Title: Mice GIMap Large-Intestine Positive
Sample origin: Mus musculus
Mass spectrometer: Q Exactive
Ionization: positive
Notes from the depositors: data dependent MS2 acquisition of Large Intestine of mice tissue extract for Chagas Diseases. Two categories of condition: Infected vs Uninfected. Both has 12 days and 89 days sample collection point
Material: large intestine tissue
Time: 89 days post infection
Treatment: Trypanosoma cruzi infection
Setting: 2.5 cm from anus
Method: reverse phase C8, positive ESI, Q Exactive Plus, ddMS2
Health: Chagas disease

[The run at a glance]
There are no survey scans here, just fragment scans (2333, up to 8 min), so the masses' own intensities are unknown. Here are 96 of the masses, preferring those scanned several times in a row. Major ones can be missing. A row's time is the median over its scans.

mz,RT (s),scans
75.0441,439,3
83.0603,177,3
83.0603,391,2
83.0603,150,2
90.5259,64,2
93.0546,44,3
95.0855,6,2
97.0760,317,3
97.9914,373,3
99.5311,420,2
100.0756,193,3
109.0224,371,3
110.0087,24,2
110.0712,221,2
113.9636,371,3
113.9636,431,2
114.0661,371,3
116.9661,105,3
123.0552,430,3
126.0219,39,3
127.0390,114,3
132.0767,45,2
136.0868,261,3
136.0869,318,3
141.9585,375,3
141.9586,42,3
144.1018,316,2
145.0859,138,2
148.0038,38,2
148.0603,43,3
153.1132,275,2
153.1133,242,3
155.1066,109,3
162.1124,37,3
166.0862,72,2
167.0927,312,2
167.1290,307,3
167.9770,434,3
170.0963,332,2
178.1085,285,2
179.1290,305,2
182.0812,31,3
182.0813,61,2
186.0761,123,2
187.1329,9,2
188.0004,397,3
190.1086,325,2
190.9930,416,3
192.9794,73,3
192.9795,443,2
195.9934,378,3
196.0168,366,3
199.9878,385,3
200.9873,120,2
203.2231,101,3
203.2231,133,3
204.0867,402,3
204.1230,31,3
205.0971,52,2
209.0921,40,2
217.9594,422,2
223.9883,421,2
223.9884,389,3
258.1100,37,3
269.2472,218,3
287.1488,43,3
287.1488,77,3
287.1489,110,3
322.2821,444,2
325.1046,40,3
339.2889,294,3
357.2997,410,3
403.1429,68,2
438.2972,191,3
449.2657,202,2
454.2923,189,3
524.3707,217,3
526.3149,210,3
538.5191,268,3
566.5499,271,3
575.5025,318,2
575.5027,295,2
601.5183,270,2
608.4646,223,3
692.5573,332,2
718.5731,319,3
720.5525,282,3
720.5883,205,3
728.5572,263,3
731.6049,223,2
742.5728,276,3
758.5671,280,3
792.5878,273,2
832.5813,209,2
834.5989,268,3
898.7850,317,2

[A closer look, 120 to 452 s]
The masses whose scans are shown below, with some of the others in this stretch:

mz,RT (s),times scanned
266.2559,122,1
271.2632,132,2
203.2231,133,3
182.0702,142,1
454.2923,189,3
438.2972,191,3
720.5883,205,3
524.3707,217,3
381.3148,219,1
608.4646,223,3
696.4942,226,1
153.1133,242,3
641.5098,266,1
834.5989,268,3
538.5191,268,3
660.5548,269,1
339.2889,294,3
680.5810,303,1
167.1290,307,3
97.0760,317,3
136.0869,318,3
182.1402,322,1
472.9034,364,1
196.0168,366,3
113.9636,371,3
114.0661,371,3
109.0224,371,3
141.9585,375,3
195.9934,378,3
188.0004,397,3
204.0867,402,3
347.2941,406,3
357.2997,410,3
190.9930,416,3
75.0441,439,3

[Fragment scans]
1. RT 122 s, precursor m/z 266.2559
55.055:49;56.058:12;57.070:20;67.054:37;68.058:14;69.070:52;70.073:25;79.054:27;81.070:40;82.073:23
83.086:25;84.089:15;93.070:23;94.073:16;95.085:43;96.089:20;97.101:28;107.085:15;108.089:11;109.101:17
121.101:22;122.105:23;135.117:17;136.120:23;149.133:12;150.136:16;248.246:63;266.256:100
Precursor loses H2O to 248.246. Low-mass fragments fit 57.070 C4H9+, 55.055 C4H7+.

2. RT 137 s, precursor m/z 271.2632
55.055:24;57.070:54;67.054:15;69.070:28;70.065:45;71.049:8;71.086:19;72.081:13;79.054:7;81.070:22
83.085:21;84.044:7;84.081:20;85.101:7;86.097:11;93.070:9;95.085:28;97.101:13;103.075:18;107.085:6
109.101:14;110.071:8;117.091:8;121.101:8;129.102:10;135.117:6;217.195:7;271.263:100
Low-mass fragments fit 117.091 C6H13O2+, 103.075 C5H11O2+, 97.101 C7H13+, 85.101 C6H13+, 83.085 C6H11+, 71.086 C5H11+, 71.049 C4H7O+, 70.065 C4H8N+, 69.070 C5H9+, 67.054 C5H7+, 57.070 C4H9+, 55.055 C4H7+. Often a marker: 70.065 (proline immonium); isomers are possible.

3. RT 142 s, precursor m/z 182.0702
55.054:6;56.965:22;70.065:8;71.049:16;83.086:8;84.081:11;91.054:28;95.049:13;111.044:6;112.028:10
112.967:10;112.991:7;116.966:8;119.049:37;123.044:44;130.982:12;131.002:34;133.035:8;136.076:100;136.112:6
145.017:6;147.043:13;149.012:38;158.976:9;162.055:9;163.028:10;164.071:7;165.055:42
Low-mass fragments fit 136.076 C8H10NO+, 123.044 C7H7O2+, 111.044 C6H7O2+, 91.054 C7H7+, 71.049 C4H7O+, 70.065 C4H8N+. Often a marker: 136.076 (tyrosine immonium), 91.054 (benzyl or tropylium); isomers are possible.

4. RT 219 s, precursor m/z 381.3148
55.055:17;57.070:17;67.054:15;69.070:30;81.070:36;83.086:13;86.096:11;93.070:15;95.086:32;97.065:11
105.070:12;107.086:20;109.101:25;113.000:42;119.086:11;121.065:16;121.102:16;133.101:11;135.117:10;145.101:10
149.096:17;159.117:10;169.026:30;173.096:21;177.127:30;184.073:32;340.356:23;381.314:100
Low-mass fragments fit 159.117 C12H15+, 149.096 C10H13O+, 145.101 C11H13+, 135.117 C10H15+, 133.101 C10H13+, 121.102 C9H13+, 121.065 C8H9O+, 119.086 C9H11+, 109.101 C8H13+, 107.086 C8H11+, 105.070 C8H9+, 97.065 C6H9O+, 95.086 C7H11+, 93.070 C7H9+, 86.096 C5H12N+, 83.086 C6H11+, 81.070 C6H9+, 69.070 C5H9+, 67.054 C5H7+, 57.070 C4H9+, 55.055 C4H7+.

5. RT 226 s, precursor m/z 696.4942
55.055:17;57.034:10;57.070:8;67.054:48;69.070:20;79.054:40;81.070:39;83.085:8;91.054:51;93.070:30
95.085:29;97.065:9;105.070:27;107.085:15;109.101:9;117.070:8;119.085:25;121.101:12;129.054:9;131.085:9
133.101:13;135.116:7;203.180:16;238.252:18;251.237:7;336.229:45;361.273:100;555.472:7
Lipid PE O-34:5 (C39H70NO7P, [M+H]+); chains and positions are not fixed.
Peak assignments:
361.273: C23H37O3+
336.229: C16H35NO4P+
251.237: C17H31O+
238.252: C16H32N+
203.180: C15H23+
135.116: C10H15+
133.101: C10H13+
131.085: C10H11+
129.054: C6H9O3+
121.101: C9H13+
119.085: C9H11+
117.070: C9H9+
109.101: C8H13+
107.085: C8H11+
105.070: C8H9+
97.065: C6H9O+
95.085: C7H11+
93.070: C7H9+
91.054: C7H7+
83.085: C6H11+
81.070: C6H9+
79.054: C6H7+
69.070: C5H9+
67.054: C5H7+
57.070: C4H9+
57.034: C3H5O+
55.055: C4H7+

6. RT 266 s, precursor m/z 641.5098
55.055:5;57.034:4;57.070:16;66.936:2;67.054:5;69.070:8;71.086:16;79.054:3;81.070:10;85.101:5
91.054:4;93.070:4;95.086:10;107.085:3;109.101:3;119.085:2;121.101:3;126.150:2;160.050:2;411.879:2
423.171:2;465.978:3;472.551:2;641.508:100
C39H70NaO5+; most likely C39H70O5 as [M+Na]+. No structure assigned. Likely class: Glycerolipids.
Peak assignments:
641.508: C39H70NaO5+ precursor
160.050: C8H9NaO2+•
121.101: C9H13+
119.085: C9H11+
109.101: C8H13+
107.085: C8H11+
95.086: C7H11+
93.070: C7H9+
91.054: C7H7+
85.101: C6H13+
81.070: C6H9+
79.054: C6H7+
71.086: C5H11+
69.070: C5H9+
67.054: C5H7+
57.070: C4H9+
57.034: C3H5O+
55.055: C4H7+

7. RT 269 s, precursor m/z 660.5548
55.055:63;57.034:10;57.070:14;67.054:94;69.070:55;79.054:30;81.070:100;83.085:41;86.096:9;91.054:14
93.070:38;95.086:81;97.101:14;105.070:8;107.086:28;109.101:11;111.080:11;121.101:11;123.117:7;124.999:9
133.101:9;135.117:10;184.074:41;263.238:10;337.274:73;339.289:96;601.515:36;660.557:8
Formula candidates: C41H74NO5+, score 0.85. Under C41H74NO5+: peaks explained: 339.289 C21H39O3+, 337.274 C21H37O3+, 135.117 C10H15+, 133.101 C10H13+, 123.117 C9H15+, 121.101 C9H13+, 111.080 C7H11O+, 109.101 C8H13+, 107.086 C8H11+, 105.070 C8H9+, 97.101 C7H13+, 95.086 C7H11+, 93.070 C7H9+, 91.054 C7H7+, 83.085 C6H11+, 81.070 C6H9+, 79.054 C6H7+, 69.070 C5H9+, 67.054 C5H7+, 57.070 C4H9+, 57.034 C3H5O+, 55.055 C4H7+.

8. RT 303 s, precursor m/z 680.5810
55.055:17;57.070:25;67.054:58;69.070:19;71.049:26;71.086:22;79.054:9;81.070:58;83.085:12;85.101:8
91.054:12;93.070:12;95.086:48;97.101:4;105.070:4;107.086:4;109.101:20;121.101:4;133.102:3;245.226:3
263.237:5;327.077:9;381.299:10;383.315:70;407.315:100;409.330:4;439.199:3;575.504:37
C41H78NO6+; most likely C41H74O6 as [M+NH4]+. No structure assigned. Likely class: Glycerolipids.
Peak assignments:
575.504: C37H67O4+ (loss of C4H11NO2)
409.330: C25H45O4+
407.315: C25H43O4+
383.315: C23H43O4+
381.299: C23H41O4+
263.237: C18H31O+
109.101: C8H13+
107.086: C8H11+
105.070: C8H9+
97.101: C7H13+
95.086: C7H11+
93.070: C7H9+
91.054: C7H7+
85.101: C6H13+
83.085: C6H11+
81.070: C6H9+
79.054: C6H7+
71.086: C5H11+
71.049: C4H7O+
69.070: C5H9+
67.054: C5H7+
57.070: C4H9+
55.055: C4H7+

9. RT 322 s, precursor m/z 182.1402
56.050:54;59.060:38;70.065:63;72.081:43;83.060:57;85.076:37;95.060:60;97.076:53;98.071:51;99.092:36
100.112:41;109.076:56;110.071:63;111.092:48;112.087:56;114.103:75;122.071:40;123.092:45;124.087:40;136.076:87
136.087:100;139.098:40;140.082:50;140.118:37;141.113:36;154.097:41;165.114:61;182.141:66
Tentative composition C8H16N5+.
Peak assignments:
182.141: C8H16N5+ precursor
165.114: C8H13N4+ (loss of NH3)
141.113: C6H13N4+ (loss of C2H3N)
140.118: C7H14N3+ (loss of CH2N2)
139.098: C6H11N4+ (loss of C2H5N)
136.087: C7H10N3+ (loss of CH6N2)
124.087: C6H10N3+ (loss of C2H6N2)
123.092: C7H11N2+ (loss of CH5N3)
122.071: C6H8N3+ (loss of C2H8N2)
114.103: C5H12N3+ (loss of C3H4N2)
112.087: C5H10N3+ (loss of C3H6N2)
111.092: C6H11N2+ (loss of C2H5N3)
110.071: C5H8N3+ (loss of C3H8N2)
109.076: C6H9N2+ (loss of C2H7N3)
100.112: C6H14N+ (loss of C2H2N4)
99.092: C5H11N2+ (loss of C3H5N3)
98.071: C4H8N3+ (loss of C4H8N2)
97.076: C5H9N2+ (loss of C3H7N3)
95.060: C5H7N2+ (loss of C3H9N3)
85.076: C4H9N2+ (loss of C4H7N3)
83.060: C4H7N2+ (loss of C4H9N3)
72.081: C4H10N+ (loss of C4H6N4)
70.065: C4H8N+ (loss of C4H8N4)
59.060: C2H7N2+ (loss of C6H9N3)
56.050: C3H6N+ (loss of C5H10N4)

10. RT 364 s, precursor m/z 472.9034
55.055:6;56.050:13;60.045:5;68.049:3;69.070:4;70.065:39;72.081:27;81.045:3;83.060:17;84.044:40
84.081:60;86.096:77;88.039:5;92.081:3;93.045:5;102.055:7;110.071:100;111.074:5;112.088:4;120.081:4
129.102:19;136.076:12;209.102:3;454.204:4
Low-mass fragments fit 136.076 C8H10NO+, 129.102 C6H13N2O+, 110.071 C5H8N3+, 102.055 C4H8NO2+, 93.045 C5H5N2+, 88.039 C3H6NO2+, 86.096 C5H12N+, 84.081 C5H10N+, 84.044 C4H6NO+, 83.060 C4H7N2+, 72.081 C4H10N+, 70.065 C4H8N+, 56.050 C3H6N+, 55.055 C4H7+. Often a marker: 110.071 (histidine immonium), 86.096 (leucine or isoleucine immonium), 84.081 (lysine or pipecolate immonium); isomers are possible.

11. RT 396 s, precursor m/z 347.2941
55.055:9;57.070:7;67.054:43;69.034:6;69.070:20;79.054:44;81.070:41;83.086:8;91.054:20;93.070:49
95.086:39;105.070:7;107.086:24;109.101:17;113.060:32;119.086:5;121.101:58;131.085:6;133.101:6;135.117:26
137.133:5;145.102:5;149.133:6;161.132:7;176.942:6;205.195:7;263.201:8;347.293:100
Tentatively the lipid FA 22:4 methyl ester (C23H38O2, [M+H]+).
Peak assignments:
347.293: C23H39O2+ precursor
263.201: C17H27O2+ (loss of C6H12)
205.195: C15H25+ (loss of C8H14O2)
161.132: C12H17+ (loss of C11H22O2)
149.133: C11H17+ (loss of C12H22O2)
145.102: C11H13+
137.133: C10H17+
135.117: C10H15+
133.101: C10H13+
131.085: C10H11+
121.101: C9H13+
119.086: C9H11+
113.060: C6H9O2+
109.101: C8H13+
107.086: C8H11+
105.070: C8H9+
95.086: C7H11+
93.070: C7H9+
91.054: C7H7+
83.086: C6H11+
81.070: C6H9+
79.054: C6H7+
69.070: C5H9+
69.034: C4H5O+
67.054: C5H7+
57.070: C4H9+
55.055: C4H7+

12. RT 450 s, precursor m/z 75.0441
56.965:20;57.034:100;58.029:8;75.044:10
C3H7O2+; most likely C3H6O2 as [M+H]+. No structure assigned.
Possible structures (probability):
propionate, CCC(=O)O as [M+H]+, p=0.16
Reuterin, O=CCCO as [M+H]+, p=0.13
Hydroxyacetone, CC(=O)CO as [M+H]+, p=0.11
Glycerol, OCC(O)CO as [M+H-H2O]+, p=0.05
not listed, p=0.55
Peak assignments:
75.044: C3H7O2+ precursor
57.034: C3H5O+ (loss of H2O)

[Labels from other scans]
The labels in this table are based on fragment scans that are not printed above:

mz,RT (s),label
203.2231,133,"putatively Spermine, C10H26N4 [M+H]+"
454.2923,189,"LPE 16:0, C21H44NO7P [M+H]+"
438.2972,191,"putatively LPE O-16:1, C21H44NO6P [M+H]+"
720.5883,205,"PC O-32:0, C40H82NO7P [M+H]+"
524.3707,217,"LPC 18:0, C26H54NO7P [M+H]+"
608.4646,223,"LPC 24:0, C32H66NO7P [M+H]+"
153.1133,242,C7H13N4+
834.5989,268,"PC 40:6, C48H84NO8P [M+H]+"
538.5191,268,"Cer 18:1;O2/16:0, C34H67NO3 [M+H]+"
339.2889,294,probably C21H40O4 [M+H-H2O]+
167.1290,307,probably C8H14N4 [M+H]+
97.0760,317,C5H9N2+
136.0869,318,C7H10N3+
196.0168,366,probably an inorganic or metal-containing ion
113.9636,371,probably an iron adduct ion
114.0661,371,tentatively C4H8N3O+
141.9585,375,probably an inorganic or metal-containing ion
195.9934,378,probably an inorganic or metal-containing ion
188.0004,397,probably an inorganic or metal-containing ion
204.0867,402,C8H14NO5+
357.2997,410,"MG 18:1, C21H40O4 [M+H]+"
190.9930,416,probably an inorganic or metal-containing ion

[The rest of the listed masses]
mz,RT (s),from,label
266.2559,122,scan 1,unknown
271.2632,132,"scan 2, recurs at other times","unknown (perhaps background, or a peak's tail)"
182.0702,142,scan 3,unknown
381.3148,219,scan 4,unknown
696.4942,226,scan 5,"PE O-34:5, C39H70NO7P [M+H]+"
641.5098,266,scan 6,probably C39H70O5 [M+Na]+
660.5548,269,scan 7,unknown
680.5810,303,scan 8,probably C41H74O6 [M+NH4]+
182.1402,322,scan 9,tentatively C8H16N5+
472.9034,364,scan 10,unknown
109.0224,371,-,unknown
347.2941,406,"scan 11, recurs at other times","tentatively FA 22:4 methyl ester, C23H38O2 [M+H]+ (perhaps background, or a peak's tail)"
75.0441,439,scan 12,probably C3H6O2 [M+H]+